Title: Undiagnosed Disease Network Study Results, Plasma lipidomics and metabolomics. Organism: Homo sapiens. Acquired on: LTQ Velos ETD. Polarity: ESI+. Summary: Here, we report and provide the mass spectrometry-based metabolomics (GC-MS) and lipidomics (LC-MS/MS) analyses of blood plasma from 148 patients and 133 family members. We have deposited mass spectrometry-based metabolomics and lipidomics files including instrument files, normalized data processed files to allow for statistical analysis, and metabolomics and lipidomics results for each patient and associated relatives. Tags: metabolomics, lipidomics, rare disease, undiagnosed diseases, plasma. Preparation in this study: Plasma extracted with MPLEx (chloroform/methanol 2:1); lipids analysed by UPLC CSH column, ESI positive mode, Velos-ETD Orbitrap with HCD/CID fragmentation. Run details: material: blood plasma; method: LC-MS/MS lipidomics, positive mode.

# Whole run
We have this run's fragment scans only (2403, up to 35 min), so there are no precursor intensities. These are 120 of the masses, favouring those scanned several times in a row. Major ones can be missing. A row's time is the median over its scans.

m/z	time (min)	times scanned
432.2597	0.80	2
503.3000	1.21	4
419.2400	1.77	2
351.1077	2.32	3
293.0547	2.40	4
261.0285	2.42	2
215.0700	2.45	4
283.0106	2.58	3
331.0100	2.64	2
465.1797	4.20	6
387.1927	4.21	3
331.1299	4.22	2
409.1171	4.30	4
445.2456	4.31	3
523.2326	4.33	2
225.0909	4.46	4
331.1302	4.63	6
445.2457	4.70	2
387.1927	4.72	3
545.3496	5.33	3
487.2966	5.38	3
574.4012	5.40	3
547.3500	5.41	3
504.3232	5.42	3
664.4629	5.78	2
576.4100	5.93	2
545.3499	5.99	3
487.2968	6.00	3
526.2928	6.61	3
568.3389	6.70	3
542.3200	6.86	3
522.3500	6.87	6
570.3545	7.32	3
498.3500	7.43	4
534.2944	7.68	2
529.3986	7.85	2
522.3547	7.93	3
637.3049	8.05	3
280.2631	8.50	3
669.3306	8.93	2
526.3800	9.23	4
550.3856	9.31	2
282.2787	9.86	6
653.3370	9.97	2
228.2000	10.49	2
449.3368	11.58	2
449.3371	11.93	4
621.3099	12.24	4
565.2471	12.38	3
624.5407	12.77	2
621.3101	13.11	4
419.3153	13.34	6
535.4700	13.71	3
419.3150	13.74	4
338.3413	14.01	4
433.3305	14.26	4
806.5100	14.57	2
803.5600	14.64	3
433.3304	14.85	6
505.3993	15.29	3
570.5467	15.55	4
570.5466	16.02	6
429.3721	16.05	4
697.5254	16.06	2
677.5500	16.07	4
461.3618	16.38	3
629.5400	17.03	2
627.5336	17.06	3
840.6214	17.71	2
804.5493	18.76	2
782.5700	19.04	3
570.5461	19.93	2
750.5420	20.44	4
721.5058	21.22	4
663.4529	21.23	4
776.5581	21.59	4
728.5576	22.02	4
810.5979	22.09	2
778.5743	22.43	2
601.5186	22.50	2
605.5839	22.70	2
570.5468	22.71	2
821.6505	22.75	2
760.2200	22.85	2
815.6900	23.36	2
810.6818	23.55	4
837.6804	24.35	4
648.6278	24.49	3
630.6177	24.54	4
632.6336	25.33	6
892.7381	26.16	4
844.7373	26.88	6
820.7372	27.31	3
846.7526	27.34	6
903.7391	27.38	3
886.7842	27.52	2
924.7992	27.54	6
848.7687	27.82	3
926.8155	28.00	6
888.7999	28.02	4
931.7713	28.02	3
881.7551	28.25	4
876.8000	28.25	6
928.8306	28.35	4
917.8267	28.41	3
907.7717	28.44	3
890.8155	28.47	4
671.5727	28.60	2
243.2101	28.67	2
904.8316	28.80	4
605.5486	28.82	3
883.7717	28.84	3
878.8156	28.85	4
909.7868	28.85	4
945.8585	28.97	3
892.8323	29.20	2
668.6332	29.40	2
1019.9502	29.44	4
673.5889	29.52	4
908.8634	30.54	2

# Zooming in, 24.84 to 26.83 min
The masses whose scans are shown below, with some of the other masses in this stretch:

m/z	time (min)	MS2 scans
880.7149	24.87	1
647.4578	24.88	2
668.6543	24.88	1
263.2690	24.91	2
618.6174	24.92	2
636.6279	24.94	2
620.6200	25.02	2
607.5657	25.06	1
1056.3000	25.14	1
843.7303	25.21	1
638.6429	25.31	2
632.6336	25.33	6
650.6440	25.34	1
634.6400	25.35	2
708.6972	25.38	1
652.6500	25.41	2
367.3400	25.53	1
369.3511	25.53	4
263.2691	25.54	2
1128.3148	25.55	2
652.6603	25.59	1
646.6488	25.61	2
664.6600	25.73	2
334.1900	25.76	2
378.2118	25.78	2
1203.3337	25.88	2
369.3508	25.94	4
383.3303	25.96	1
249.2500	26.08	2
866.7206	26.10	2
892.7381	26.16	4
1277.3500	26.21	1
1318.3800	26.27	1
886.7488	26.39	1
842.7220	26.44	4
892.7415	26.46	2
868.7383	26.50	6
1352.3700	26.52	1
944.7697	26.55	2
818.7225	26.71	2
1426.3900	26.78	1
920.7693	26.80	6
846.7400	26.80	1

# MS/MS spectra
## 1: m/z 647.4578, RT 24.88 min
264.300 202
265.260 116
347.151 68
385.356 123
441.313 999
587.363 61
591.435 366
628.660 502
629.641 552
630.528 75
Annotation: Best ion formula, uncertain: C42H64O3P+. A better scan would help confirm this.

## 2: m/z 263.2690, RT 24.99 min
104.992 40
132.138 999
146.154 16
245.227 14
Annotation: Best ion formula, uncertain: C14H35N2O2+. Confidence 0.74.
Fragment ions:
- 132.138 C7H18NO+

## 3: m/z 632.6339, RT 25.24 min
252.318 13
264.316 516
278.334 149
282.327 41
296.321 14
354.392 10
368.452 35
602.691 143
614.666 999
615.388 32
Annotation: Composition C42H82NO2+; not identified further. A better scan would help confirm this. Some main peaks are unassigned, so the spectrum may be mixed.

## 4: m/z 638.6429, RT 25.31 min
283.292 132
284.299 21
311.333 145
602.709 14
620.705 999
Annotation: Composition C41H84NO3+; not identified further. A better scan would help confirm this. Some main peaks are unassigned, so the spectrum may be mixed.

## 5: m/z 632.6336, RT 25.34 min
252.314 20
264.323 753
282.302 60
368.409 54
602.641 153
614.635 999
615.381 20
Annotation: Composition C42H82NO2+; not identified further. A better scan would help confirm this. Some main peaks are unassigned, so the spectrum may be mixed.

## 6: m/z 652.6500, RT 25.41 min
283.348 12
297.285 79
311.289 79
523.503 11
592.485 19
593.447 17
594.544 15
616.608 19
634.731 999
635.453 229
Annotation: Best ion formula, uncertain: C42H84NO3+. The selected precursor is its M+2 isotope peak.

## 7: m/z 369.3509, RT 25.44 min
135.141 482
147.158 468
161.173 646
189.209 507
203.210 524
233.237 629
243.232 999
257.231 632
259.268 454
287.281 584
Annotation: Best ion formula, uncertain: C27H45+. A better scan would help confirm this. Some main peaks are unassigned, so the spectrum may be mixed.

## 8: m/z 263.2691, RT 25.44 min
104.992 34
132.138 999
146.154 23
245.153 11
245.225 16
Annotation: Best ion formula, uncertain: C14H35N2O2+. Confidence 0.74.
Fragment ions:
- 132.138 C7H18NO+

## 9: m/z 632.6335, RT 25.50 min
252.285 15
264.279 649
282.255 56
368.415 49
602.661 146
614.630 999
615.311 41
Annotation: Composition C42H82NO2+; not identified further. A better scan would help confirm this.

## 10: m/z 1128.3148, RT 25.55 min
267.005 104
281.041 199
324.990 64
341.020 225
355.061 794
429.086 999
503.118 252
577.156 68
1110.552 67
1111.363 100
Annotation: Reads as siloxane background ion. A better scan would help confirm this. Confidence 0.93.

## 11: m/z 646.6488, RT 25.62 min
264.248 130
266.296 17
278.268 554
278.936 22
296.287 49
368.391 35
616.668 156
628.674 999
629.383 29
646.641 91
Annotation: Best ion formula, uncertain: C43H84NO2+. A better scan would help confirm this. Some main peaks are unassigned, so the spectrum may be mixed.

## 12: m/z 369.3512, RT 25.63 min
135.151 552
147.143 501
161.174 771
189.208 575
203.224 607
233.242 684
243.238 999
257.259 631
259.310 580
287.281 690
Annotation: Composition C27H45+; not identified further. A better scan would help confirm this. Some main peaks are unassigned, so the spectrum may be mixed.

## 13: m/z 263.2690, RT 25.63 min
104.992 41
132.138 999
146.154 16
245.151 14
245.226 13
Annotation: Best ion formula, uncertain: C14H35N2O2+. Confidence 0.74.
Fragment ions:
- 132.138 C7H18NO+

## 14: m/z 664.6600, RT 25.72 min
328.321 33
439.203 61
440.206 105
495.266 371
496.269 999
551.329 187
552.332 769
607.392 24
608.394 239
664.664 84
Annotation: Best ion formula, uncertain: C43H86NO3+. Some main peaks are unassigned, so the spectrum may be mixed.

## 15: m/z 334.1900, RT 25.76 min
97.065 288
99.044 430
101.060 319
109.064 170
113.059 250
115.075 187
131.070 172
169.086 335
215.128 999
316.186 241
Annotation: Small ions: 169.086 C9H13O3+, 131.070 C6H11O3+, 101.060 C5H9O2+, 97.065 C6H9O+.

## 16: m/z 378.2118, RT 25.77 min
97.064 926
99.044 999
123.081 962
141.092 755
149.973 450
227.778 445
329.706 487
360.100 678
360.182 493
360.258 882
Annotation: Best ion formula, uncertain: C17H32NO8+. The call may need more than this one scan.

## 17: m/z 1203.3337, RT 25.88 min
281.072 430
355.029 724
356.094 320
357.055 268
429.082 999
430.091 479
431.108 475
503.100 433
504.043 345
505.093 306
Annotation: Reads as siloxane background ion. A better scan would help confirm this. Confidence 0.93.

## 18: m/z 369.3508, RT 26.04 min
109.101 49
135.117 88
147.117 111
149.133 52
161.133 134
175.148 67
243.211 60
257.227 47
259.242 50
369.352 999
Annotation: Composition C27H45+; not identified further. Confidence 1.00. Likely class: Steroids and steroid derivatives.
Fragment ions:
- 109.101 C8H13+
- 135.117 C10H15+
- 147.117 C11H15+
- 149.133 C11H17+
- 161.133 C12H17+
- 175.148 C13H19+
- 243.211 C18H27+
- 257.227 C19H29+
- 259.242 C19H31+
- 369.352 C27H45+ (precursor)

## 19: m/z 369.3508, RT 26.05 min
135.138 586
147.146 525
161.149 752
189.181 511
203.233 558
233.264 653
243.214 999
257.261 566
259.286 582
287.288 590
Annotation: Composition C27H45+; not identified further. A better scan would help confirm this. Some main peaks are unassigned, so the spectrum may be mixed.

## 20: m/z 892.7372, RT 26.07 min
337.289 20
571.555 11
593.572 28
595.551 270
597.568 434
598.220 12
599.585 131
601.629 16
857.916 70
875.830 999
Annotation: Best ion formula, uncertain: C57H98NO6+. Some main peaks are unassigned, so the spectrum may be mixed.

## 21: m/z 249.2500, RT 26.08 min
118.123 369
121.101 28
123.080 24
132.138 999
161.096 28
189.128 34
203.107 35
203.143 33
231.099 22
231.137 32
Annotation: Not annotated.

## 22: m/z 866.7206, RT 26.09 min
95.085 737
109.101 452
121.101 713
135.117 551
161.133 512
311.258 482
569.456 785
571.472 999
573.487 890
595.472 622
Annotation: [M+NH4]+ of TG 52:7, C55H92O6 (rule-based lipid annotation). Only the total of carbons and double bonds is known.
Fragment ions:
- 95.085 C7H11+
- 109.101 C8H13+
- 121.101 C9H13+
- 135.117 C10H15+
- 161.133 C12H17+
- 311.258 C19H35O3+
- 569.456 C37H61O4+
- 571.472 C37H63O4+
- 573.487 C37H65O4+
- 595.472 C39H63O4+

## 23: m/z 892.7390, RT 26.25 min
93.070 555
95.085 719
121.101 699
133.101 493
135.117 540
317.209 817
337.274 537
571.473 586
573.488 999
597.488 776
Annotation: triacylglycerol; TG 54:8; C57H94O6; [M+NH4]+.
Fragment ions:
- 93.070 C7H9+
- 95.085 C7H11+
- 121.101 C9H13+
- 133.101 C10H13+
- 135.117 C10H15+
- 337.274 C21H37O3+
- 571.473 C37H63O4+
- 573.488 C37H65O4+
- 597.488 C39H65O4+

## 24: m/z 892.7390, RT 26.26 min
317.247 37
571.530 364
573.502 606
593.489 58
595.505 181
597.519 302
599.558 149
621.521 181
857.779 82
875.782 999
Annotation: Best ion formula, uncertain: C57H98NO6+.

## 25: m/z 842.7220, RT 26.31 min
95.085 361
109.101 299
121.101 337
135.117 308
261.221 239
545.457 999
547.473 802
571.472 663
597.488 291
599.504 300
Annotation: [M+NH4]+ of TG 50:5, C53H92O6 (rule-based lipid annotation).
Fragment ions:
- 95.085 C7H11+
- 109.101 C8H13+
- 121.101 C9H13+
- 135.117 C10H15+
- 261.221 C18H29O+
- 545.457 C35H61O4+
- 547.473 C35H63O4+
- 571.472 C37H63O4+
- 597.488 C39H65O4+
- 599.504 C39H67O4+

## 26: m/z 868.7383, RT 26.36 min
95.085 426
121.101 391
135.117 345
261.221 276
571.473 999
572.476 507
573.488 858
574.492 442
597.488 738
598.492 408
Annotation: triacylglycerol; TG 52:6; C55H94O6; [M+NH4]+. Only the total of carbons and double bonds is known.
Fragment ions:
- 95.085 C7H11+
- 121.101 C9H13+
- 135.117 C10H15+
- 261.221 C18H29O+
- 571.473 C37H63O4+
- 573.488 C37H65O4+
- 597.488 C39H65O4+

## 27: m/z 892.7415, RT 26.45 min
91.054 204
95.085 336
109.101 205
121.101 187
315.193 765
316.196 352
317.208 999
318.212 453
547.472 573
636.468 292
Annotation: Composition C57H98NO6+; not identified further. Confidence 0.93. Likely class: Glycerolipids.
Fragment ions:
- 91.054 C7H7+
- 95.085 C7H11+
- 109.101 C8H13+
- 121.101 C9H13+
- 547.472 C35H63O4+

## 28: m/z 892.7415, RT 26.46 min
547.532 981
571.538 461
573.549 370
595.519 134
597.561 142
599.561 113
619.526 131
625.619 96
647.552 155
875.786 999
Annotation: Composition C57H98NO6+; not identified further. A better scan would help confirm this.

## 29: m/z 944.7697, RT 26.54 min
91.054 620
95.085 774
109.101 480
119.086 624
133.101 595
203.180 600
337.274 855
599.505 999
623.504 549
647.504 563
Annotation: triacylglycerol; TG 58:10; C61H98O6; [M+NH4]+. Sum composition; the individual chains are not resolved.
Fragment ions:
- 91.054 C7H7+
- 95.085 C7H11+
- 109.101 C8H13+
- 119.086 C9H11+
- 133.101 C10H13+
- 203.180 C15H23+
- 337.274 C21H37O3+
- 599.505 C39H67O4+
- 623.504 C41H67O4+
- 647.504 C43H67O4+

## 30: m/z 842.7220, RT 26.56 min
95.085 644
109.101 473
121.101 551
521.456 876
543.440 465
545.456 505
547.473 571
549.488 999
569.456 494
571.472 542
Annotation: triacylglycerol; TG 50:5; C53H92O6; [M+NH4]+.
Fragment ions:
- 95.085 C7H11+
- 109.101 C8H13+
- 121.101 C9H13+
- 521.456 C33H61O4+
- 543.440 C35H59O4+
- 545.456 C35H61O4+
- 547.473 C35H63O4+
- 549.488 C35H65O4+
- 569.456 C37H61O4+
- 571.472 C37H63O4+

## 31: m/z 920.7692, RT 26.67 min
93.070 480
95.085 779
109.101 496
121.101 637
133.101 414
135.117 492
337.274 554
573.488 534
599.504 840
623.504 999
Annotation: Level 3: TG 56:8 | C59H98O6 | [M+NH4]+.
Fragment ions:
- 93.070 C7H9+
- 95.085 C7H11+
- 109.101 C8H13+
- 121.101 C9H13+
- 133.101 C10H13+
- 135.117 C10H15+
- 337.274 C21H37O3+
- 573.488 C37H65O4+
- 599.504 C39H67O4+
- 623.504 C41H67O4+

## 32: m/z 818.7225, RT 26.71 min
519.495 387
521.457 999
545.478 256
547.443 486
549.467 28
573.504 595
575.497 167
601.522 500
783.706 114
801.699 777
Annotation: Best ion formula, uncertain: C51H96NO6+.

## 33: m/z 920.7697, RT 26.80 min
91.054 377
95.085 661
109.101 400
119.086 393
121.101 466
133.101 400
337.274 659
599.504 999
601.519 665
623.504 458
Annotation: triacylglycerol; TG 56:8; C59H98O6; [M+NH4]+.
Fragment ions:
- 91.054 C7H7+
- 95.085 C7H11+
- 109.101 C8H13+
- 119.086 C9H11+
- 121.101 C9H13+
- 133.101 C10H13+
- 337.274 C21H37O3+
- 599.504 C39H67O4+
- 601.519 C39H69O4+
- 623.504 C41H67O4+

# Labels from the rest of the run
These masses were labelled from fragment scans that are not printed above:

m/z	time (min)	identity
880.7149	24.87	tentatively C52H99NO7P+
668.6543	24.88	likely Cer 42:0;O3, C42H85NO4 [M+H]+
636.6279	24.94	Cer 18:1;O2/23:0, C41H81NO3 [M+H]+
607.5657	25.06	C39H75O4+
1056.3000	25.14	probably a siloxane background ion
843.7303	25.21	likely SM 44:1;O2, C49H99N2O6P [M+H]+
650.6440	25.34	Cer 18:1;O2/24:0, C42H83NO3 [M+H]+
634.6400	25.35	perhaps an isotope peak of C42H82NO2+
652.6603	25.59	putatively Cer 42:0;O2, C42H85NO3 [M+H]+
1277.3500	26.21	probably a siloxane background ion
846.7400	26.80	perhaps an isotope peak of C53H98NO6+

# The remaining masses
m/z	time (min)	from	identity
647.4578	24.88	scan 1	tentatively C42H64O3P+
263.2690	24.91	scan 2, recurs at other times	tentatively C14H35N2O2+ (perhaps background, or a peak's tail)
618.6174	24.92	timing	probably [M+H-H2O]+ of the molecule that gives 636.6279 (Cer 18:1;O2/23:0)
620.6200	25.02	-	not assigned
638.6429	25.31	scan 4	probably C41H84NO3+ (the spectrum may be mixed)
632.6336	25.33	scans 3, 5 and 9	probably C42H82NO2+ (the spectrum may be mixed)
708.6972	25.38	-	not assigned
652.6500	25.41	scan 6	perhaps an isotope peak of C42H84NO3+
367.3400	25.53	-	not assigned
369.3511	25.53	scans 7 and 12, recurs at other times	tentatively C27H45+ (the spectrum may be mixed) (perhaps background, or a peak's tail)
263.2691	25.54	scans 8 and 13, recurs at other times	tentatively C14H35N2O2+ (perhaps background, or a peak's tail)
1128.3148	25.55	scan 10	probably a siloxane background ion
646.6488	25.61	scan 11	tentatively C43H84NO2+ (the spectrum may be mixed)
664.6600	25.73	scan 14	tentatively C43H86NO3+ (the spectrum may be mixed)
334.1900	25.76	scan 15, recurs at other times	not assigned (perhaps background, or a peak's tail)
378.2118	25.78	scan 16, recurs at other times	tentatively C17H32NO8+ (perhaps background, or a peak's tail)
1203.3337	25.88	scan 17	probably a siloxane background ion
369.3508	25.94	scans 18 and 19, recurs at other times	C27H45+ (perhaps background, or a peak's tail)
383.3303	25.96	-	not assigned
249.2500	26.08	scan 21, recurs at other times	not assigned (perhaps background, or a peak's tail)
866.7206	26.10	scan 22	TG 52:7, C55H92O6 [M+NH4]+
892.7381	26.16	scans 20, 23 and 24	TG 54:8, C57H94O6 [M+NH4]+
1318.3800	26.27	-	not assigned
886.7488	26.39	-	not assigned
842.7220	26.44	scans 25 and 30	TG 50:5, C53H92O6 [M+NH4]+
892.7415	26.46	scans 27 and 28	C57H98NO6+
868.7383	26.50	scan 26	TG 52:6, C55H94O6 [M+NH4]+
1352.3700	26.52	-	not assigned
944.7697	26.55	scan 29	TG 58:10, C61H98O6 [M+NH4]+
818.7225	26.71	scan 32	tentatively C51H96NO6+
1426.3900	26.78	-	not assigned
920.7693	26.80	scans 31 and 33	TG 56:8, C59H98O6 [M+NH4]+

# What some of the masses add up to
- At 24.94 min, 2 masses probably come from one molecule, Cer 18:1;O2/23:0 (C41H81NO3): 636.6279 [M+H]+ and 618.6174 [M+H-H2O]+.